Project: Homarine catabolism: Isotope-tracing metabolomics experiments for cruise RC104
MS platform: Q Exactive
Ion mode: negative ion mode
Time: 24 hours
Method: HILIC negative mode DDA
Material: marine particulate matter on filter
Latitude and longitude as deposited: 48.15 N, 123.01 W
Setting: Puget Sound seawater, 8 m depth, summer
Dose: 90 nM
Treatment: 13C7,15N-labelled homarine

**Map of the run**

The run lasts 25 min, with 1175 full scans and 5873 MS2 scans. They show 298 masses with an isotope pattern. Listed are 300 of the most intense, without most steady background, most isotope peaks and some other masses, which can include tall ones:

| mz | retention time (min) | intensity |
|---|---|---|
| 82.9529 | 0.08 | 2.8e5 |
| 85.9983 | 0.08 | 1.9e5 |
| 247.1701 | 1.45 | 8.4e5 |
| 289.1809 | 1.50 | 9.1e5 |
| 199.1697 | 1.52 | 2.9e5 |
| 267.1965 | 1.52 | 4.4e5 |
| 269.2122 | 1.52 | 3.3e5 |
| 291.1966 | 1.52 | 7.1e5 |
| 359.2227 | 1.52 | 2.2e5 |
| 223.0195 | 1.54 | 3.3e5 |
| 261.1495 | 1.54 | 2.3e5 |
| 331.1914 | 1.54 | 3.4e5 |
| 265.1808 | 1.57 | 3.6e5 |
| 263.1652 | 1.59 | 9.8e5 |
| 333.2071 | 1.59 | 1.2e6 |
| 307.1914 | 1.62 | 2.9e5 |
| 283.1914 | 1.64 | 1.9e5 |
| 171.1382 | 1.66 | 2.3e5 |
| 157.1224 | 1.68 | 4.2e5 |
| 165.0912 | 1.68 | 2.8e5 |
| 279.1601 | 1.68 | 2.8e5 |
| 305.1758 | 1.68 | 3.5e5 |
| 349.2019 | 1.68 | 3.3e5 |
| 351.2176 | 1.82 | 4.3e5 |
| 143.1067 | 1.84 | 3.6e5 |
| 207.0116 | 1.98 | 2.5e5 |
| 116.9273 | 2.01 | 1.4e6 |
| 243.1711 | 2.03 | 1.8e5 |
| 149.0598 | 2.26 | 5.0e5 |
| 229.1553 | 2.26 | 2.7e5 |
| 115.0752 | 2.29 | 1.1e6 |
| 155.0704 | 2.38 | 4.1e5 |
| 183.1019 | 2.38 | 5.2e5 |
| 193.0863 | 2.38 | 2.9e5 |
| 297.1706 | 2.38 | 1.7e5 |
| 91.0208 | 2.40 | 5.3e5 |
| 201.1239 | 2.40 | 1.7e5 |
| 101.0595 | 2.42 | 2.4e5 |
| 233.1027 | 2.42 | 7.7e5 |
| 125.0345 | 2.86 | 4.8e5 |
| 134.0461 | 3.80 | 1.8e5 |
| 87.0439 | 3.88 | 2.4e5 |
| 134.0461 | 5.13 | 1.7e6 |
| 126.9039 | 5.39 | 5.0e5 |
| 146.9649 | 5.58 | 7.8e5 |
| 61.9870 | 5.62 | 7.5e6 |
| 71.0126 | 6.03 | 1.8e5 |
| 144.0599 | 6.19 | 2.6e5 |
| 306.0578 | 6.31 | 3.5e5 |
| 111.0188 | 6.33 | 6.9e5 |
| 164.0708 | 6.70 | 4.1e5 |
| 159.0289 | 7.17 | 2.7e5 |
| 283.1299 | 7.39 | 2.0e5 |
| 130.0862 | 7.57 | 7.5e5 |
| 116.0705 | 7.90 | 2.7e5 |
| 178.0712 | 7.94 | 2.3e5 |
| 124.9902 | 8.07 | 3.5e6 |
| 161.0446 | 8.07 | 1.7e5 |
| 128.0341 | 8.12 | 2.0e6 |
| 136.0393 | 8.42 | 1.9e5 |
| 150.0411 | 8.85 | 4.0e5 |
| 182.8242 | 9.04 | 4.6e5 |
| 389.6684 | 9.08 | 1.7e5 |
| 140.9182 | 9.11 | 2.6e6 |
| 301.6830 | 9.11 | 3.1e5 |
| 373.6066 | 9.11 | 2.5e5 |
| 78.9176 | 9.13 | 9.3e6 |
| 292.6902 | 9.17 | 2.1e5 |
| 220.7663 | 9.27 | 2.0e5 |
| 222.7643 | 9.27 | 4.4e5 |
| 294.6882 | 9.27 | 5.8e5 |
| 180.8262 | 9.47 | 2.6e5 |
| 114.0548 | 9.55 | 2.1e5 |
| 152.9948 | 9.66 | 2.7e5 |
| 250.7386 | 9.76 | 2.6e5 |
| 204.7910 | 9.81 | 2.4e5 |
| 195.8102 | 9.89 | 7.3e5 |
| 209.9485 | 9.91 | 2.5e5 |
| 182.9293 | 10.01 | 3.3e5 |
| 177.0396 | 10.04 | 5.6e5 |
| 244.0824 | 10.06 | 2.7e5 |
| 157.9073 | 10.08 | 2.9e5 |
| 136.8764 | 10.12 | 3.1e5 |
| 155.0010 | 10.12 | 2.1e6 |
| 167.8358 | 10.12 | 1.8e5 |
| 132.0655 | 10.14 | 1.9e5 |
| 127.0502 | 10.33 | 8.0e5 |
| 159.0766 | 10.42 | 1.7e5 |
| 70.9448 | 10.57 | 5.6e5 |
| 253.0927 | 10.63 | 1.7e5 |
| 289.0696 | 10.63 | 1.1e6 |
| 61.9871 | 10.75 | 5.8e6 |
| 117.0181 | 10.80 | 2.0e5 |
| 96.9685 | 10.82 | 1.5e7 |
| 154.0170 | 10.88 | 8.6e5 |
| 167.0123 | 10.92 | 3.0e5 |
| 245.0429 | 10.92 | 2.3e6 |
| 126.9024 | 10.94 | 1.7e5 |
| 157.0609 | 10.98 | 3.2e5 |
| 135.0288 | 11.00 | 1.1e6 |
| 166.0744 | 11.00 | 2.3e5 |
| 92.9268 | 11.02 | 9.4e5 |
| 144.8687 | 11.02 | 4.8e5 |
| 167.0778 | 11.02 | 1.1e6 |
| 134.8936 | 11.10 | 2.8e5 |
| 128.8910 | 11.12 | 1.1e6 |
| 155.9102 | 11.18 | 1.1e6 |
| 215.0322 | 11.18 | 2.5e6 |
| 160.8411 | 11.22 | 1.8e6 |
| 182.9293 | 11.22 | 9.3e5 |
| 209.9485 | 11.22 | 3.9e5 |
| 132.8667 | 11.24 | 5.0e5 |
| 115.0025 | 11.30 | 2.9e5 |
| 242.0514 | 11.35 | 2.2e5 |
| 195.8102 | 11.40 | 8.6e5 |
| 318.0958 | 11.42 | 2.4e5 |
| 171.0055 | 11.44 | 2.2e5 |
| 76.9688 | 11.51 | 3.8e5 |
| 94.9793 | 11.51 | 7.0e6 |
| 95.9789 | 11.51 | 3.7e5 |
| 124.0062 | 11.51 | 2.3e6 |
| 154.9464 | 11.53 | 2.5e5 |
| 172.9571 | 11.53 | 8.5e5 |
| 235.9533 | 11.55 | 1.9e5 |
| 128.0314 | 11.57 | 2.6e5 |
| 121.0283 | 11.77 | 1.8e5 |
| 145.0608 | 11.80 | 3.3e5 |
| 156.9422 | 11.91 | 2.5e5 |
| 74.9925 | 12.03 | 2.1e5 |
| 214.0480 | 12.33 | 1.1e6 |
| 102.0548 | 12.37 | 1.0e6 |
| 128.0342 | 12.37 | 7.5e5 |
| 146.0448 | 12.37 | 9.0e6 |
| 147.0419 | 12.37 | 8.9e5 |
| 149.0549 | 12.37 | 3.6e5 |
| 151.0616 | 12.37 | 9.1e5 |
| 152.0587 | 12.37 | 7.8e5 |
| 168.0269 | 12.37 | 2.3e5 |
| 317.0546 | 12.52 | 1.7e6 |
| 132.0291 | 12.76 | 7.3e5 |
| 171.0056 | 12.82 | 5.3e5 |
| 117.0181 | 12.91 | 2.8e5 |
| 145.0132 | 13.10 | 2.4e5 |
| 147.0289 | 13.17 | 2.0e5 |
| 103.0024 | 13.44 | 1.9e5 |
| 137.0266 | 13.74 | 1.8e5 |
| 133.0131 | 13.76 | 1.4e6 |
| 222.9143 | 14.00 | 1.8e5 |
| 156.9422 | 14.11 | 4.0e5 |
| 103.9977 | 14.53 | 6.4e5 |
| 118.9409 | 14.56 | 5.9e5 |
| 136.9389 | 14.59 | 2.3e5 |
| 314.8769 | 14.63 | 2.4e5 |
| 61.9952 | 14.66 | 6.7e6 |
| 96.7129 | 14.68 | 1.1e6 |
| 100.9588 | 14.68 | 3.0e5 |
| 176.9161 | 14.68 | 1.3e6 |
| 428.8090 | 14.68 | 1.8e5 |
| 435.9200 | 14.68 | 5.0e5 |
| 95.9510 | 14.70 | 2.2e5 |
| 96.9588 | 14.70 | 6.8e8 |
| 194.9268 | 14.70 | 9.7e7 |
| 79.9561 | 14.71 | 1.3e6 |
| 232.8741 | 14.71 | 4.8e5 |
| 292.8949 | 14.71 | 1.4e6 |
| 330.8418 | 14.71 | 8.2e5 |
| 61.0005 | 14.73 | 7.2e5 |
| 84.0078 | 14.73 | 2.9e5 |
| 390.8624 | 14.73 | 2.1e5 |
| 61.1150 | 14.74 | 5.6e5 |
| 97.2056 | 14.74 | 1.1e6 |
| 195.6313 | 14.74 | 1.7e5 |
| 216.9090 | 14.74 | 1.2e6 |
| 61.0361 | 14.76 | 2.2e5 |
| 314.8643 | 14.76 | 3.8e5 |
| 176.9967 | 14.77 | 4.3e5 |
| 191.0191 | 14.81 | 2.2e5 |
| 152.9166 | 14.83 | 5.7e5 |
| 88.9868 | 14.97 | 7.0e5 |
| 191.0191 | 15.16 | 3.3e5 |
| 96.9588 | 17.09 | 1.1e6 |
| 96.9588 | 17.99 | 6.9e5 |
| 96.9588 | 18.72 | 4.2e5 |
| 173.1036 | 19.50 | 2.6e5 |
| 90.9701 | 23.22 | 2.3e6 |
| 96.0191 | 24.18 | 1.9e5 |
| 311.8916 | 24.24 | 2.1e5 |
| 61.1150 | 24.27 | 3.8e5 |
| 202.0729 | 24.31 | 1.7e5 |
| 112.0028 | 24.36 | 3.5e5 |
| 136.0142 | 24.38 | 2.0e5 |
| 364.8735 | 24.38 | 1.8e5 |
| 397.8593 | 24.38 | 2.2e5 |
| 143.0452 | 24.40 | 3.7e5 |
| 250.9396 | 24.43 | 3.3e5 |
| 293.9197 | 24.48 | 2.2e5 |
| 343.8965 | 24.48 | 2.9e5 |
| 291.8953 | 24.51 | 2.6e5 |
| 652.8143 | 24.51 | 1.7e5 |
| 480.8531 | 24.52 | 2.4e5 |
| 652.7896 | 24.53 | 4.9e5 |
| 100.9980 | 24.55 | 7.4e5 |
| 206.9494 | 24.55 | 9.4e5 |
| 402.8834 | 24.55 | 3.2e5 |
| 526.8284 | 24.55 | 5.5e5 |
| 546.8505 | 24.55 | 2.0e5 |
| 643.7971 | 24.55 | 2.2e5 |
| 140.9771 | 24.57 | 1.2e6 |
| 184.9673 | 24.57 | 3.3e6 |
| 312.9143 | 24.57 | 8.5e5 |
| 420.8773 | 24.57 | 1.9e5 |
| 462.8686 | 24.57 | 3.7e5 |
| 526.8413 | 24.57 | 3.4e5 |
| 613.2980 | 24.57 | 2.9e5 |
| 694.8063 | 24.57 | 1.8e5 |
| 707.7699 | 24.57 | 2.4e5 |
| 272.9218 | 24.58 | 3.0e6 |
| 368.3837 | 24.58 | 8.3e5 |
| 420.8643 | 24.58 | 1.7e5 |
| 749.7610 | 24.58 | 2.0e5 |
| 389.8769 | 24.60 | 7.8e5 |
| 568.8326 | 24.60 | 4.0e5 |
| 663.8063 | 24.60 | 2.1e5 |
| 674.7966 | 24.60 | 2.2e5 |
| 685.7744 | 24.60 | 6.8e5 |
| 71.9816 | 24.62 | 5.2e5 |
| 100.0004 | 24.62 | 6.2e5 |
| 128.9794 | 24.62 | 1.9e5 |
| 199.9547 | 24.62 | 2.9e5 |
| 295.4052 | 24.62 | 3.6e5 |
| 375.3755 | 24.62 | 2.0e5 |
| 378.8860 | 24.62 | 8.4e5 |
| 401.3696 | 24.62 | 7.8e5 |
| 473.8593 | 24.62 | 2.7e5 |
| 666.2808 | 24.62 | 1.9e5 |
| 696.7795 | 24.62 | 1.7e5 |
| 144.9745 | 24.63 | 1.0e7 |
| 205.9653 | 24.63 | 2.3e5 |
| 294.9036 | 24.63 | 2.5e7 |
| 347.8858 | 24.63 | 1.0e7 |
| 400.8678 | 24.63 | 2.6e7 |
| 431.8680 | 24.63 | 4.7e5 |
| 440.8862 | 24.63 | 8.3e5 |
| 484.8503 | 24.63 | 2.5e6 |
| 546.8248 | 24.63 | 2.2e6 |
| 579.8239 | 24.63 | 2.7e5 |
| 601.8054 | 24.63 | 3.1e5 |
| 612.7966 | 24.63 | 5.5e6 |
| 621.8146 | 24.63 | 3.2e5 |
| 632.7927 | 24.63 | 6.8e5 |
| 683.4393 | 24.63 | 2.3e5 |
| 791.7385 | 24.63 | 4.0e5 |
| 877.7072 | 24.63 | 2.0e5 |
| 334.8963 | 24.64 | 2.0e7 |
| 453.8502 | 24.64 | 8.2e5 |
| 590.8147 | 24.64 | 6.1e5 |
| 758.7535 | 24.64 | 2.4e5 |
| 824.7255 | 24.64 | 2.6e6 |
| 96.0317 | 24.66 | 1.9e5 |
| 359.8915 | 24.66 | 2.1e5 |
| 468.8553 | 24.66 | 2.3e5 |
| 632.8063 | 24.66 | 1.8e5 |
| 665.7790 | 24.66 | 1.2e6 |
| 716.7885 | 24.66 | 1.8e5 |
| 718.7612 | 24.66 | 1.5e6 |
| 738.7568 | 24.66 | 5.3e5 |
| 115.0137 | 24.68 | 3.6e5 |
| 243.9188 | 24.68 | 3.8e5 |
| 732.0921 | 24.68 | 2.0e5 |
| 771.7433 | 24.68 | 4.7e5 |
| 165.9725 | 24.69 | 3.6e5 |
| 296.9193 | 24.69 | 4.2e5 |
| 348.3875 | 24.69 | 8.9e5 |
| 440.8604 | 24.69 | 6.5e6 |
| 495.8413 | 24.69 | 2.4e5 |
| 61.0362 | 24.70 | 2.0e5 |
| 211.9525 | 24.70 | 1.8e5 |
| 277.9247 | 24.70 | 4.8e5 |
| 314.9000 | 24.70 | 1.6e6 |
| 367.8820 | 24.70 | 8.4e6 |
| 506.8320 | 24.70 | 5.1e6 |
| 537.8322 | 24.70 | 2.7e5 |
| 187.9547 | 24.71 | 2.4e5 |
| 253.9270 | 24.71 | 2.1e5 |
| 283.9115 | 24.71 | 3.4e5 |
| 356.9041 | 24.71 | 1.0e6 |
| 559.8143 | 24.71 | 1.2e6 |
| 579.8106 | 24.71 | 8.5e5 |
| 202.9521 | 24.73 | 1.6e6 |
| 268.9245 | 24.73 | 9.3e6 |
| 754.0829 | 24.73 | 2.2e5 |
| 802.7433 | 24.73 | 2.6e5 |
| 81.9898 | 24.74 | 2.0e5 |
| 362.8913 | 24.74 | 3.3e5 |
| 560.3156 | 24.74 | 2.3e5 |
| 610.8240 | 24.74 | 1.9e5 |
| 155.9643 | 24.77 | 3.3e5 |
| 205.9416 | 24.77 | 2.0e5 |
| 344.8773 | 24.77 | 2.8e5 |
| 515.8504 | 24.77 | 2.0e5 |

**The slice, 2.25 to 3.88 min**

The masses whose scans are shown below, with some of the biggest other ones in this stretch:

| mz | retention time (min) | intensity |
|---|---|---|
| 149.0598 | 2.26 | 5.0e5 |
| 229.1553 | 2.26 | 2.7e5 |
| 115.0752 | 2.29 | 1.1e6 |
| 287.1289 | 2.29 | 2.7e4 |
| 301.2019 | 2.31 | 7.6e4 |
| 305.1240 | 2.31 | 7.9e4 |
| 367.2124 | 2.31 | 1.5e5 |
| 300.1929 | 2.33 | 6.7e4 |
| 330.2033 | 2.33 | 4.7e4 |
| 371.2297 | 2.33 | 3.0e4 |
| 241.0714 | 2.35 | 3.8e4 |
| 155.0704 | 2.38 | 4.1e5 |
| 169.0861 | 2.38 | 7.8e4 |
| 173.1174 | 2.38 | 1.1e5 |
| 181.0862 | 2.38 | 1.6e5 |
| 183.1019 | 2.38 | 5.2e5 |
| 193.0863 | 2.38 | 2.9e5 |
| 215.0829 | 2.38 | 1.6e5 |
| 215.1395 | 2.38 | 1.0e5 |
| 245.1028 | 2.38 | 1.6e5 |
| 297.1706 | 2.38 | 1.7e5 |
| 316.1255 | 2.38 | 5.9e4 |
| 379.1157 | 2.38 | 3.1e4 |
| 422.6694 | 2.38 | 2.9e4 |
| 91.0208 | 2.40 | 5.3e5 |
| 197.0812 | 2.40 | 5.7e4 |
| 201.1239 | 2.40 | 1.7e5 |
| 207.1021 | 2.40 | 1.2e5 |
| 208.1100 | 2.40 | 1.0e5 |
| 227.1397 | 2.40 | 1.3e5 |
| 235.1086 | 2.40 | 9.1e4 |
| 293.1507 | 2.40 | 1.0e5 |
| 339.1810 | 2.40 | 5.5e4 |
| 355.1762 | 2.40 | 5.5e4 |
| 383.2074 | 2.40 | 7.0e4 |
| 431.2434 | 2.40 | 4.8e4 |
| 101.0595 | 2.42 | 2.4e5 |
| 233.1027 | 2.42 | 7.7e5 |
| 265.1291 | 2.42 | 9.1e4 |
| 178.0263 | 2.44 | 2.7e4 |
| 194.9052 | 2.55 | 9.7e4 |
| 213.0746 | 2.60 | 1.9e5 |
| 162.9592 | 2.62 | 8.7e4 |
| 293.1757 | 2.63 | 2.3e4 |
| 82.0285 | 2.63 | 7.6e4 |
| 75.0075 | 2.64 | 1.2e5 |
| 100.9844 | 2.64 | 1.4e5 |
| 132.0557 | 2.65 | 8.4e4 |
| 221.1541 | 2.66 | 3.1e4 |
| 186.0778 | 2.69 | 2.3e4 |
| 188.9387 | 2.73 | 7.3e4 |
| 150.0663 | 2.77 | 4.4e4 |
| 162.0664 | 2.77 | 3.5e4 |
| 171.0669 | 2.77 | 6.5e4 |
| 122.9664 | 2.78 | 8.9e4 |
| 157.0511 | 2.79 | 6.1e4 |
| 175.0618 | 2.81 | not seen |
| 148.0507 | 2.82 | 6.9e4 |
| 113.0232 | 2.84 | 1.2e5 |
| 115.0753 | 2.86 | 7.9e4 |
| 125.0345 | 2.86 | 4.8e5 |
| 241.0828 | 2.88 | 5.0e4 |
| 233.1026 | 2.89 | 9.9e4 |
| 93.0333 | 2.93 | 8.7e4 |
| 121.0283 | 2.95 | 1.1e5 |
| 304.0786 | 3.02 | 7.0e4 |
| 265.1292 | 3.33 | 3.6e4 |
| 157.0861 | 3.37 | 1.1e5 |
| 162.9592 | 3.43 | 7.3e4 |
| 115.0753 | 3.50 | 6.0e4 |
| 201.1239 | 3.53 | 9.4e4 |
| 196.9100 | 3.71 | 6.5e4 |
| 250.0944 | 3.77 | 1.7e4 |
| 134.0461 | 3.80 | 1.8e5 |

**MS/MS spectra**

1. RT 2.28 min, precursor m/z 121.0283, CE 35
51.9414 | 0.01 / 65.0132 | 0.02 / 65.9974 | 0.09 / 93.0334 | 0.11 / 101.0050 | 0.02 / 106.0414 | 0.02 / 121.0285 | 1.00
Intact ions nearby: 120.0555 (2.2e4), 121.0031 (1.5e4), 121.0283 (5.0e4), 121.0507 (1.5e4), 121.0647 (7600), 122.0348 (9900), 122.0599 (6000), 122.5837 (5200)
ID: Neutral losses: CO to 93.0334. Low-mass fragments fit 93.0334 C6H5O-. Often a marker: 93.0334 (phenolate); isomers are possible. Formula: undetermined. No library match.

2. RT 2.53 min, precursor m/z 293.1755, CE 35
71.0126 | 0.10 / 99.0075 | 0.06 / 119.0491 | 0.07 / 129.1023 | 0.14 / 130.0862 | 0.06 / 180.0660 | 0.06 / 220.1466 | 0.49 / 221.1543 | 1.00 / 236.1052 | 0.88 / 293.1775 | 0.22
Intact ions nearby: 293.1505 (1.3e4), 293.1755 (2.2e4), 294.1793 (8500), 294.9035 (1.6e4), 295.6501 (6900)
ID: The ion is C17H25O4-. A better scan would help confirm this.

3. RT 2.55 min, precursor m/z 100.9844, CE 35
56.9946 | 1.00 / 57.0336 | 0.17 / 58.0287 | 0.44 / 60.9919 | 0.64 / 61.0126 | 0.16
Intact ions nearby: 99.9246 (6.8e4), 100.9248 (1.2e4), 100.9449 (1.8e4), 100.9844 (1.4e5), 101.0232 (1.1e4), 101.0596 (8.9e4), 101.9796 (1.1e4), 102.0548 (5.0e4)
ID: Neutral losses: CO2 to 56.9946. Formula: undetermined. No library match.

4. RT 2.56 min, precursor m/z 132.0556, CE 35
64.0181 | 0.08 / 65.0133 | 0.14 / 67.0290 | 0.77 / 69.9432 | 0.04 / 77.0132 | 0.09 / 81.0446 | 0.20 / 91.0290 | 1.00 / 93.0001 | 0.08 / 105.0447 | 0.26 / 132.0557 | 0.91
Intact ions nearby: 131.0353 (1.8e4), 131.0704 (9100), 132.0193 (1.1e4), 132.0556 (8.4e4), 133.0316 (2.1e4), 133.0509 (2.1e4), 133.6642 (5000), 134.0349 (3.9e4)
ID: Neutral losses: HCN to 105.0447. Low-mass fragments fit 105.0447 C6H5N2-, 91.0290 C5H3N2-, 64.0181 C4H2N-. Formula: undetermined. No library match.

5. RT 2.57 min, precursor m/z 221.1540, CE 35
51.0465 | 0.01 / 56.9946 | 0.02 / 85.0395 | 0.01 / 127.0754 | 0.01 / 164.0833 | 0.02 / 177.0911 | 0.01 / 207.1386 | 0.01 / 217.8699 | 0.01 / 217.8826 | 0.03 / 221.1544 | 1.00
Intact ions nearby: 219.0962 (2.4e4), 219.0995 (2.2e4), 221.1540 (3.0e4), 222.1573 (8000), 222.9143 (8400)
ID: Low-mass fragments fit 127.0754 C7H11O2-. Formula: undetermined. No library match.

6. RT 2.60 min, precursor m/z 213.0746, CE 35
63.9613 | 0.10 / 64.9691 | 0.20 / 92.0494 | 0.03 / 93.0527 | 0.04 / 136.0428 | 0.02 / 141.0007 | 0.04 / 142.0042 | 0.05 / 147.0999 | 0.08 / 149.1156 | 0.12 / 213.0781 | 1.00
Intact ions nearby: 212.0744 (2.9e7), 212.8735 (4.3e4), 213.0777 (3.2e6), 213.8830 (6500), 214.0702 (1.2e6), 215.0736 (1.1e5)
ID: Low-mass fragments fit 92.0494 C6H6N-. Formula: undetermined. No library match. The spectrum may be mixed.

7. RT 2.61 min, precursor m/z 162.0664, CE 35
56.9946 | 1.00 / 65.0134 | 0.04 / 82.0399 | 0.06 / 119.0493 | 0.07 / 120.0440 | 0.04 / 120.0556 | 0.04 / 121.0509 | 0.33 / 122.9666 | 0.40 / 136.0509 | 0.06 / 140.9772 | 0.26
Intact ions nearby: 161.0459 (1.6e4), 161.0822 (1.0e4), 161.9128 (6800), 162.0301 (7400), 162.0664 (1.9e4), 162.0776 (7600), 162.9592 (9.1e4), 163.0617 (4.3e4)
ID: Low-mass fragments fit 121.0509 C5H5N4-, 82.0399 C3H4N3-. Formula: undetermined. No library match. The spectrum may be mixed.

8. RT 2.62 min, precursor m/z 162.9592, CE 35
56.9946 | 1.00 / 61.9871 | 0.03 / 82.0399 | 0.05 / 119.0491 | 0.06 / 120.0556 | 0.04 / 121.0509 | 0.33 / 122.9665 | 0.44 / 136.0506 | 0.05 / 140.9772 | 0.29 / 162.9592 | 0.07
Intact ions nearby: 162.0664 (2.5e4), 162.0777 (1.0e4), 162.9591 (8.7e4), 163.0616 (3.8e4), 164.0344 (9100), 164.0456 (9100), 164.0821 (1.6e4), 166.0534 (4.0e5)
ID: Formula: undetermined. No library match.

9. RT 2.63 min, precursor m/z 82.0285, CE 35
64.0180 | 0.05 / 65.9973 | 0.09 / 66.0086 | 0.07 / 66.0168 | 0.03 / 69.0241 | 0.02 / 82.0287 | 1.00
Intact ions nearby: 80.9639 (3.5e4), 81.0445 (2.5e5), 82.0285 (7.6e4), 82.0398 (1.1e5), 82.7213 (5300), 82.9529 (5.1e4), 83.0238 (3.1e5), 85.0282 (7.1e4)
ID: Neutral losses: H2O to 64.0180. Low-mass fragments fit 64.0180 C4H2N-. Formula: undetermined. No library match. The spectrum may be mixed.

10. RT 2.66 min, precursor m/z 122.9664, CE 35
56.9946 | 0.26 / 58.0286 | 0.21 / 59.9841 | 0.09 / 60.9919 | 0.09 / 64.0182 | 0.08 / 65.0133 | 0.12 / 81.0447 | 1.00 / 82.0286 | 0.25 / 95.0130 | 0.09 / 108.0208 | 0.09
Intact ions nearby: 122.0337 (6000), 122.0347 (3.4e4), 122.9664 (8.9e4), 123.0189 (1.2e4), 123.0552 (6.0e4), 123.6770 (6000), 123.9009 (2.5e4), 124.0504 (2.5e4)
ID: Formula: undetermined. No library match.

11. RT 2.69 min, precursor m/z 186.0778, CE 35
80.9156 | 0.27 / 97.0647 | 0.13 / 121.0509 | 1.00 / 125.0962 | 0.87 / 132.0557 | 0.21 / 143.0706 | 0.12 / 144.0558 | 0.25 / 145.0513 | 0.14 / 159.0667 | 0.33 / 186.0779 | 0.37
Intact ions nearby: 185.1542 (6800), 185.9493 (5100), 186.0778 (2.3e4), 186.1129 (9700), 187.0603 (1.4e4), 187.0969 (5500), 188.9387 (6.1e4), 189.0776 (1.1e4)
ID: The ion is C9H8N5-. A better scan would help confirm this.
Assigned peaks:
- m/z 186.0779 precursor
- m/z 159.0667 C8H7N4- loss of HCN
- m/z 145.0513 C7H5N4- loss of C2H3N
- m/z 144.0558 C8H6N3- loss of CH2N2
- m/z 132.0557 C7H6N3- loss of C2H2N2
- m/z 121.0509 C5H5N4- loss of C4H3N

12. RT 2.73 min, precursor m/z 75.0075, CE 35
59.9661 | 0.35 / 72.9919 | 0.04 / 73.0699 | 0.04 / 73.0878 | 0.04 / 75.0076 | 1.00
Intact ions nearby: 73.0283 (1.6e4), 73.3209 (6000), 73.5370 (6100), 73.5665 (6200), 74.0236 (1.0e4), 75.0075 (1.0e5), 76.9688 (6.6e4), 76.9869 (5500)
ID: Reads as inorganic or metal-containing ion. A better scan would help confirm this.

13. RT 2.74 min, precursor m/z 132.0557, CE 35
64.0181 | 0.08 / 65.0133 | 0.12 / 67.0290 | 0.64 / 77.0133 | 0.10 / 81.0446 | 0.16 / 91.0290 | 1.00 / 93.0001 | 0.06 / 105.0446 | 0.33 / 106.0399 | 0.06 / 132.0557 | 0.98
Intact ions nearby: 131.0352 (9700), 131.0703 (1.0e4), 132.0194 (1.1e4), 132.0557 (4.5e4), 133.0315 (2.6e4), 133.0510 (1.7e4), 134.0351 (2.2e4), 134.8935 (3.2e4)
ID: Neutral losses: HCN to 105.0446. Low-mass fragments fit 106.0399 C5H4N3-, 105.0446 C6H5N2-, 91.0290 C5H3N2-, 64.0181 C4H2N-. Formula: undetermined. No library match.

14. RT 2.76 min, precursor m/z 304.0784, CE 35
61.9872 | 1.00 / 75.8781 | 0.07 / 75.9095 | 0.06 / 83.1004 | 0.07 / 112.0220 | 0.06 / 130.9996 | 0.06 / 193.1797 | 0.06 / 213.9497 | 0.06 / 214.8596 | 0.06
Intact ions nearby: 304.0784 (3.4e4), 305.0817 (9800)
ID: Formula: undetermined. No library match.

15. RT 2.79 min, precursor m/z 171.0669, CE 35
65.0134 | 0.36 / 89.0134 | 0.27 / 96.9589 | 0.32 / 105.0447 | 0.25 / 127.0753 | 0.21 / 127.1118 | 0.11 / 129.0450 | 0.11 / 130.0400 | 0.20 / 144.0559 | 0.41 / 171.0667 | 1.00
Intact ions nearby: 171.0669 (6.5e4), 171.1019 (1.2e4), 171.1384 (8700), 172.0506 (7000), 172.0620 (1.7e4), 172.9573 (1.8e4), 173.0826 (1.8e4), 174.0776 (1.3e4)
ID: The ion is C9H7N4-. May be an in-source fragment.
Assigned peaks:
- m/z 171.0667 precursor
- m/z 144.0559 C8H6N3- loss of HCN
- m/z 130.0400 C7H4N3- loss of C2H3N
- m/z 129.0450 C8H5N2- loss of CH2N2
- m/z 105.0447 C6H5N2- loss of C3H2N2
- m/z 65.0134 C3HN2- loss of C6H6N2

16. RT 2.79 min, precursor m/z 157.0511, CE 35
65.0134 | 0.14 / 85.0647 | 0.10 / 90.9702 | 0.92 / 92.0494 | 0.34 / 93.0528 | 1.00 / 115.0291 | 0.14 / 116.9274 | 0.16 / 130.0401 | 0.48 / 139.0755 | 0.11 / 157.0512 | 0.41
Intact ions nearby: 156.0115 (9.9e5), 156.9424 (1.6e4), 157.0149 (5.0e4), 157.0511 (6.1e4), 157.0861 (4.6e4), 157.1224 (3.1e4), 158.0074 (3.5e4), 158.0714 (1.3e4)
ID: Best ion formula, uncertain: C7H9O4-. This spectrum alone may not be enough to confirm it. The spectrum may be mixed.

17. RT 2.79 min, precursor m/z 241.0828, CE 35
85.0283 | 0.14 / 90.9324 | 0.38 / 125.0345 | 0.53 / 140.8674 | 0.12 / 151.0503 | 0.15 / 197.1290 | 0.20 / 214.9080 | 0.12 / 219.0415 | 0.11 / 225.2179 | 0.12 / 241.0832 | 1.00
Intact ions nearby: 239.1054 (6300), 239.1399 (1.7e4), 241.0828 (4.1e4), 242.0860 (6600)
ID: Low-mass fragments fit 125.0345 C5H5N2O2-, 85.0283 C4H5O2-. Formula: undetermined. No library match.

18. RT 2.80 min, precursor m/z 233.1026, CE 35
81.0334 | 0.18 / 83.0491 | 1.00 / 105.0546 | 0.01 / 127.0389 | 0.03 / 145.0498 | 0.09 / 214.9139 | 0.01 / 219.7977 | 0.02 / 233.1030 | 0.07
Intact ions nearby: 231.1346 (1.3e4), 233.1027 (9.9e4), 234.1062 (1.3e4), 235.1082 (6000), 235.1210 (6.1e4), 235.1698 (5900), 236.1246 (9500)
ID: Best ion formula, uncertain: C10H17O6-. Likely class: Hydroxy acids and derivatives.
Candidates for C10H18O6 [M-H]-, with the chance of each:
- 6-[2-(2-hydroxyethoxy)ethoxy]-6-oxohexanoic acid, O=C(O)CCCCC(=O)OCCOCCO, p=0.16
- 6-(2,4-dihydroxybutoxy)-6-oxohexanoic acid, O=C(O)CCCCC(=O)OCC(O)CCO, p=0.03
- other, p=0.81
Assigned peaks:
- m/z 233.1030 precursor
- m/z 145.0498 C6H9O4- loss of C4H8O2
- m/z 83.0491 C5H7O- loss of C5H10O5
- m/z 81.0334 C5H5O- loss of C5H12O5

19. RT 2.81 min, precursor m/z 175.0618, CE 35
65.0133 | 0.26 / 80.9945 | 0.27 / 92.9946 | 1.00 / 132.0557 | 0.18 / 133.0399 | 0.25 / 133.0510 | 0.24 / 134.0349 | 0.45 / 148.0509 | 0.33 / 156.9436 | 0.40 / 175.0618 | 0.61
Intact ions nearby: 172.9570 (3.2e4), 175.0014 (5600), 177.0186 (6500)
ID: Best ion formula, uncertain: C8H7N4O-. A better scan would help confirm this.

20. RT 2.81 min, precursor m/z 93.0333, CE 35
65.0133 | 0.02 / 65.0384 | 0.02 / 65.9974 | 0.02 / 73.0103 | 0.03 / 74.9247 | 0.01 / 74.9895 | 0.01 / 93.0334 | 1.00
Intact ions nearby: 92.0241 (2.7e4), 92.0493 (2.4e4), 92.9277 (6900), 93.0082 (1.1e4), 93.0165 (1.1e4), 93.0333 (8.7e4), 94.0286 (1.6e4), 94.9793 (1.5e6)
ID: Neutral losses: CO to 65.0384. Low-mass fragments fit 65.0384 C5H5-. Formula: undetermined. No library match.

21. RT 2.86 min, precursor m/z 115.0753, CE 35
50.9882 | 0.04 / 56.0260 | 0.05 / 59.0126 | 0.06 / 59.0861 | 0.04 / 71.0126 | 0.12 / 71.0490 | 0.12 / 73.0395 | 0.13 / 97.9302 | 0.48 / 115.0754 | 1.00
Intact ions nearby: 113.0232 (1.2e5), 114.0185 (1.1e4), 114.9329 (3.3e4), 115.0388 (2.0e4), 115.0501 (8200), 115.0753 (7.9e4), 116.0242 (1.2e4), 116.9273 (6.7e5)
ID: Neutral losses: C4H8 to 59.0126. Low-mass fragments fit 73.0395 C2H5N2O-, 71.0126 C3H3O2-, 59.0861 C4H11-. Formula: undetermined. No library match.

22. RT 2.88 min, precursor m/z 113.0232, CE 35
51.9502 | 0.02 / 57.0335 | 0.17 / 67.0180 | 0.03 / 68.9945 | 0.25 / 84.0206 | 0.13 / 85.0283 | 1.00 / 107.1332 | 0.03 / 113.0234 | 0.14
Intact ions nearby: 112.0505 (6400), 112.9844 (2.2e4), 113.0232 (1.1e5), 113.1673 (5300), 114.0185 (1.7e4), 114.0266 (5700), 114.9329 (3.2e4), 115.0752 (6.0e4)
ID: C5H5O3-; most likely C5H6O3 as [M-H]-. No structure assigned.
Candidates for C5H6O3 [M-H]-, with the chance of each:
- CC1=C(O)C(=O)CO1, p=0.33
- 2-methyloxolane-3,4-dione, CC1OCC(=O)C1=O, p=0.06
- 3-hydroxy-2H-pyran-5-one, O=C1C=C(O)COC1, p=0.04
- other, p=0.57
Assigned peaks:
- m/z 113.0234 precursor
- m/z 85.0283 C4H5O2- loss of CO
- m/z 57.0335 C3H5O- loss of C2O2

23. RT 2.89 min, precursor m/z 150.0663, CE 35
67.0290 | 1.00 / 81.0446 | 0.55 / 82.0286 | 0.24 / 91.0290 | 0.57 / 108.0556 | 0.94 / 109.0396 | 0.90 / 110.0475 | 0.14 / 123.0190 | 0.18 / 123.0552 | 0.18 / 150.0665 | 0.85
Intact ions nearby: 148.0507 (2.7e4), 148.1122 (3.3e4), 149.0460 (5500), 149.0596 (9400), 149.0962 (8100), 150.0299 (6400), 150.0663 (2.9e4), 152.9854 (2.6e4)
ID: Neutral losses: HCN to 123.0552, C2H2O to 108.0556. Low-mass fragments fit 123.0552 C6H7N2O-, 109.0396 C5H5N2O-, 108.0556 C5H6N3-, 91.0290 C5H3N2-, 82.0286 C4H4NO-, 81.0446 C4H5N2-, 67.0290 C3H3N2-. Formula: undetermined. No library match.

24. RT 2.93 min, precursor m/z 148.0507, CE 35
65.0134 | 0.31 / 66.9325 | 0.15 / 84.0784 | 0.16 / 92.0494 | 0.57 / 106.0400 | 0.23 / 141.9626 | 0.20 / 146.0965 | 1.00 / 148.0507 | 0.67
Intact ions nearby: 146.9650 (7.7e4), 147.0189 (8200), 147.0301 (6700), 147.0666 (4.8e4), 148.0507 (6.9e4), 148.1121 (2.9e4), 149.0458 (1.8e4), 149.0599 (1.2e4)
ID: Neutral losses: C2H2O to 106.0400. Low-mass fragments fit 106.0400 C5H4N3-, 92.0494 C6H6N-. Formula: undetermined. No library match.

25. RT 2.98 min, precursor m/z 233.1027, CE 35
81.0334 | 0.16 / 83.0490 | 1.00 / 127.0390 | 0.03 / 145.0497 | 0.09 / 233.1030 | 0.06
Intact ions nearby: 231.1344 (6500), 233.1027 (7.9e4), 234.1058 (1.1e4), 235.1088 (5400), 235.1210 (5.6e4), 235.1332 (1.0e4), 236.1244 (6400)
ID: Best ion formula, uncertain: C10H17O6-. Likely class: Hydroxy acids and derivatives.
Candidates for C10H18O6 [M-H]-, with the chance of each:
- 6-[2-(2-hydroxyethoxy)ethoxy]-6-oxohexanoic acid, O=C(O)CCCCC(=O)OCCOCCO, p=0.16
- 6-(2,4-dihydroxybutoxy)-6-oxohexanoic acid, O=C(O)CCCCC(=O)OCC(O)CCO, p=0.03
- other, p=0.81
Assigned peaks:
- m/z 233.1030 precursor
- m/z 145.0497 C6H9O4- loss of C4H8O2
- m/z 83.0490 C5H7O- loss of C5H10O5
- m/z 81.0334 C5H5O- loss of C5H12O5

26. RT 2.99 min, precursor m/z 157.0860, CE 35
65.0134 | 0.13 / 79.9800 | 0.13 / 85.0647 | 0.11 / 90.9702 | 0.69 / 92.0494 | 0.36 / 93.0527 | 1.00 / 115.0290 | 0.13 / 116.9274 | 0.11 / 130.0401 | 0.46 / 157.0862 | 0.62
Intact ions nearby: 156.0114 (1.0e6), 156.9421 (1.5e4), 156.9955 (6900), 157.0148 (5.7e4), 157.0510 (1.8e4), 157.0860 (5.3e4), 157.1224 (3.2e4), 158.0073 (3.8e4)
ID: The ion is C8H13O3-. The spectrum may be mixed.

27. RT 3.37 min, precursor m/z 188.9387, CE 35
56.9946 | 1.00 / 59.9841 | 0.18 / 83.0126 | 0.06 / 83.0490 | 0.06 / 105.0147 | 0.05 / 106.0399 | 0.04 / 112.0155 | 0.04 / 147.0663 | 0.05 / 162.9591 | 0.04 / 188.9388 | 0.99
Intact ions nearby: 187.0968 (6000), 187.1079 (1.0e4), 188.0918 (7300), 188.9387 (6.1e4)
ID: Formula: undetermined. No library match.

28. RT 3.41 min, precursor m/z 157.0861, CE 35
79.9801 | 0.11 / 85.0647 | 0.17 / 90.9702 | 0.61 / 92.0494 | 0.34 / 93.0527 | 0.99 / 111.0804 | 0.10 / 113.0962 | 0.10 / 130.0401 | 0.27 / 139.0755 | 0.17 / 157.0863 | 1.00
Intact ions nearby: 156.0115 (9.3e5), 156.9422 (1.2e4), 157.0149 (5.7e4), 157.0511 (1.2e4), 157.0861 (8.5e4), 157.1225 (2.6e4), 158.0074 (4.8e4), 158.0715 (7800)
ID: The ion is C8H13O3-. The spectrum may be mixed.

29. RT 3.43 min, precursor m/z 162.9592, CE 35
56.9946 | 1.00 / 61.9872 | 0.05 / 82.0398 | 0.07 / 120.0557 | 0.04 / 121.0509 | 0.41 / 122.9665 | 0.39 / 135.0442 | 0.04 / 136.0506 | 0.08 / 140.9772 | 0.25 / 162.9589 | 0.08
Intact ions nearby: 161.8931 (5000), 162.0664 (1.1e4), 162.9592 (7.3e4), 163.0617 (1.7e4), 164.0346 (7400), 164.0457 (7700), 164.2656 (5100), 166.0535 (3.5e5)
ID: Formula: undetermined. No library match.

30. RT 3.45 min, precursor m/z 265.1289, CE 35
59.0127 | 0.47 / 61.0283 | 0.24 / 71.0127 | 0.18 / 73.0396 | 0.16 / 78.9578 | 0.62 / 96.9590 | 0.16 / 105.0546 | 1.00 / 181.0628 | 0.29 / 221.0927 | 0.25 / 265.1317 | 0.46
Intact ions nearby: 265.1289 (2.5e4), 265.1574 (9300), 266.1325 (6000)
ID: C11H21O7-; most likely C11H22O7 as [M-H]-. No structure assigned. Likely class: Carboxylic acids and derivatives.
Candidates for C11H22O7 [M-H]-, with the chance of each:
- O=C(O)CCOCCOCCOCCOCCO (in silico), p=0.21
- other, p=0.79
Assigned peaks:
- m/z 105.0546 C4H9O3- loss of C7H12O4
- m/z 71.0127 C3H3O2- loss of C8H18O5
- m/z 61.0283 C2H5O2-
- m/z 59.0127 C2H3O2-

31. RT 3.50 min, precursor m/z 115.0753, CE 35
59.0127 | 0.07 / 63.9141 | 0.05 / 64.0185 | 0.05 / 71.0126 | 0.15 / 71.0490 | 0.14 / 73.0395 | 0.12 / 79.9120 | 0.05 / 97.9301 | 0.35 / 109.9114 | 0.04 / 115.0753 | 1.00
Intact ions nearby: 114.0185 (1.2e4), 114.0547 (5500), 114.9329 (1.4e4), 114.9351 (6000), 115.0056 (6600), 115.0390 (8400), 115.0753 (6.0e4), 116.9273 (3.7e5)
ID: Neutral losses: C4H8 to 59.0127. Low-mass fragments fit 73.0395 C2H5N2O-, 71.0126 C3H3O2-, 59.0127 C2H3O2-. Formula: undetermined. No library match.

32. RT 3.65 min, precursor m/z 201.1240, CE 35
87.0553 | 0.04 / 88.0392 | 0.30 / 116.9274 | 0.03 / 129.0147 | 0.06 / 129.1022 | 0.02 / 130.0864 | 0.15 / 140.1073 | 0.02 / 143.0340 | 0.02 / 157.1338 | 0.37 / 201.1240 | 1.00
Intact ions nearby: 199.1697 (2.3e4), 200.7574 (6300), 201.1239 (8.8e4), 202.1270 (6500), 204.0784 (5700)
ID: [M-H]- of C9H18N2O3; probably Ala-Leu, CC(C)CC(NC(=O)C(C)N)C(=O)O or a near isomer. Likely class: Carboxylic acids and derivatives.
Assigned peaks:
- m/z 201.1240 precursor
- m/z 157.1338 C8H17N2O- loss of CO2
- m/z 140.1073 C8H14NO- loss of CH3NO2
- m/z 130.0864 C6H12NO2- loss of C3H5NO
- m/z 129.1022 C6H13N2O- loss of C3H4O2
- m/z 88.0392 C3H6NO2- loss of C6H11NO
- m/z 87.0553 C3H7N2O- loss of C6H10O2

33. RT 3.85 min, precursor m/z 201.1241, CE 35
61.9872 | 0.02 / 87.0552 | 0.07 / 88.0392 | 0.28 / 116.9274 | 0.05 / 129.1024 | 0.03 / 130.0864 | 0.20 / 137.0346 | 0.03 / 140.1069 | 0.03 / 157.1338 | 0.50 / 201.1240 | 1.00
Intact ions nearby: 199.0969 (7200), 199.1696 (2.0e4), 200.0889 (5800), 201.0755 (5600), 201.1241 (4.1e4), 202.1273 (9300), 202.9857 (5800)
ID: [M-H]- of C9H18N2O3; probably Ala-Leu, CC(C)CC(NC(=O)C(C)N)C(=O)O or a near isomer. Likely class: Carboxylic acids and derivatives.
Assigned peaks:
- m/z 201.1240 precursor
- m/z 157.1338 C8H17N2O- loss of CO2
- m/z 140.1069 C8H14NO- loss of CH3NO2
- m/z 130.0864 C6H12NO2- loss of C3H5NO
- m/z 129.1024 C6H13N2O- loss of C3H4O2
- m/z 88.0392 C3H6NO2- loss of C6H11NO
- m/z 87.0552 C3H7N2O- loss of C6H10O2

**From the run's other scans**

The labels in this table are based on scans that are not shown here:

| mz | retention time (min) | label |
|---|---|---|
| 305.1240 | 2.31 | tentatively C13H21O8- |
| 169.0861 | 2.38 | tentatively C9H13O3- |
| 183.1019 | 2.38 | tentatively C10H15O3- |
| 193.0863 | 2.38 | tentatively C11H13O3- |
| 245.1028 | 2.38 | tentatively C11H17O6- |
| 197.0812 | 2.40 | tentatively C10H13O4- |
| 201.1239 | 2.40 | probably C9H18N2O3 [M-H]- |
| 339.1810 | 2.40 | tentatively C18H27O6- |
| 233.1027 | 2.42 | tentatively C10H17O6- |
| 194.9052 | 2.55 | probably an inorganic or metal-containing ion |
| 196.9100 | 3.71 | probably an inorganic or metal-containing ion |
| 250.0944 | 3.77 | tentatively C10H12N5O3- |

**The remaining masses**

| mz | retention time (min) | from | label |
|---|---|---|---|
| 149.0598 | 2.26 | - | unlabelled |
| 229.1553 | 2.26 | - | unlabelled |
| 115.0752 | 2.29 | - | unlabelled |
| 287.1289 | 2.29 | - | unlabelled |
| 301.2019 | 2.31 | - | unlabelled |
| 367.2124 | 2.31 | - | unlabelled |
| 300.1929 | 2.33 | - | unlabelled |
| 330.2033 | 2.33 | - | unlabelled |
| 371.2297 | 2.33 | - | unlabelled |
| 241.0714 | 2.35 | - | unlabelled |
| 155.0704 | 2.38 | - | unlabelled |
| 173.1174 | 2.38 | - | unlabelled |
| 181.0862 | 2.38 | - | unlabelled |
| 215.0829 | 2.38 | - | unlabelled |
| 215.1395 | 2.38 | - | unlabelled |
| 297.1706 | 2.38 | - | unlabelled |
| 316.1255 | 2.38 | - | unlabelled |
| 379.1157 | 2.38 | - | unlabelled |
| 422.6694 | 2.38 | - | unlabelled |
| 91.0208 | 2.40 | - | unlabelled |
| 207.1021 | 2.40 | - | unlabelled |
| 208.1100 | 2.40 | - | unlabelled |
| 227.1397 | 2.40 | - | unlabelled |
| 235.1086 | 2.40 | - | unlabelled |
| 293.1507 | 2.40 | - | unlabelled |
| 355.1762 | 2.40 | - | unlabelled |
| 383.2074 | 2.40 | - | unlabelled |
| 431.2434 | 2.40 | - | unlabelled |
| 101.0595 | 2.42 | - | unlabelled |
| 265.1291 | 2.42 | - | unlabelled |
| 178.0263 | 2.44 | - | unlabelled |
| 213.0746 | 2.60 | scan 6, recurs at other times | unlabelled (perhaps background, or a peak's tail) |
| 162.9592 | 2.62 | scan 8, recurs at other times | unlabelled (perhaps background, or a peak's tail) |
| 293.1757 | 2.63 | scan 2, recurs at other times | probably C17H25O4- (perhaps background, or a peak's tail) |
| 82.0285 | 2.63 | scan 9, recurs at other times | unlabelled (perhaps background, or a peak's tail) |
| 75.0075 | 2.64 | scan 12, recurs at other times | probably an inorganic or metal-containing ion (perhaps background, or a peak's tail) |
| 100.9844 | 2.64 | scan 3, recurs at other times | unlabelled (perhaps background, or a peak's tail) |
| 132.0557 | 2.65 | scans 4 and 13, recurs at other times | unlabelled (perhaps background, or a peak's tail) |
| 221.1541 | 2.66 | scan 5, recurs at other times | unlabelled (perhaps background, or a peak's tail) |
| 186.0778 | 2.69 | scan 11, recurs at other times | probably C9H8N5- (perhaps background, or a peak's tail) |
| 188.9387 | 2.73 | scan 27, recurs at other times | unlabelled (perhaps background, or a peak's tail) |
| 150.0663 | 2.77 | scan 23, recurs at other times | unlabelled (perhaps background, or a peak's tail) |
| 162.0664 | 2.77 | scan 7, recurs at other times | unlabelled (perhaps background, or a peak's tail) |
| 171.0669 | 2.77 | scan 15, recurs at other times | probably C9H7N4- (perhaps background, or a peak's tail) |
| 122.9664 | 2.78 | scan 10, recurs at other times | unlabelled (perhaps background, or a peak's tail) |
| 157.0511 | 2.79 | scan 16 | tentatively C7H9O4- (the spectrum may be mixed) |
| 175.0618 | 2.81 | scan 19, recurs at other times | tentatively C8H7N4O- (not in the survey scan, so doubtful) (perhaps background, or a peak's tail) |
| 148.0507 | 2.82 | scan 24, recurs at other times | unlabelled (perhaps background, or a peak's tail) |
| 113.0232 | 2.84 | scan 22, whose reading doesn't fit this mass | unlabelled |
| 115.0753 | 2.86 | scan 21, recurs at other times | unlabelled (perhaps background, or a peak's tail) |
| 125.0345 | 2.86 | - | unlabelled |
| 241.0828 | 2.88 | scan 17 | unlabelled |
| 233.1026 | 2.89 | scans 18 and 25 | tentatively C10H17O6- |
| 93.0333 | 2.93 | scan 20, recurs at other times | unlabelled (perhaps background, or a peak's tail) |
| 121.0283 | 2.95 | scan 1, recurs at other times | unlabelled (perhaps background, or a peak's tail) |
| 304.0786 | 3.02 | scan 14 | unlabelled |
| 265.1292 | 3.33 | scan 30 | probably C11H22O7 [M-H]- |
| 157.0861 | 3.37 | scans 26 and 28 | probably C8H13O3- (the spectrum may be mixed) |
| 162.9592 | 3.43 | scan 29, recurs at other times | unlabelled (perhaps background, or a peak's tail) |
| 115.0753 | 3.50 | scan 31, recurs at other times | unlabelled (perhaps background, or a peak's tail) |
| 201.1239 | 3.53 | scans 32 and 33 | likely Ala-Leu or an isomer, C9H18N2O3 [M-H]- |
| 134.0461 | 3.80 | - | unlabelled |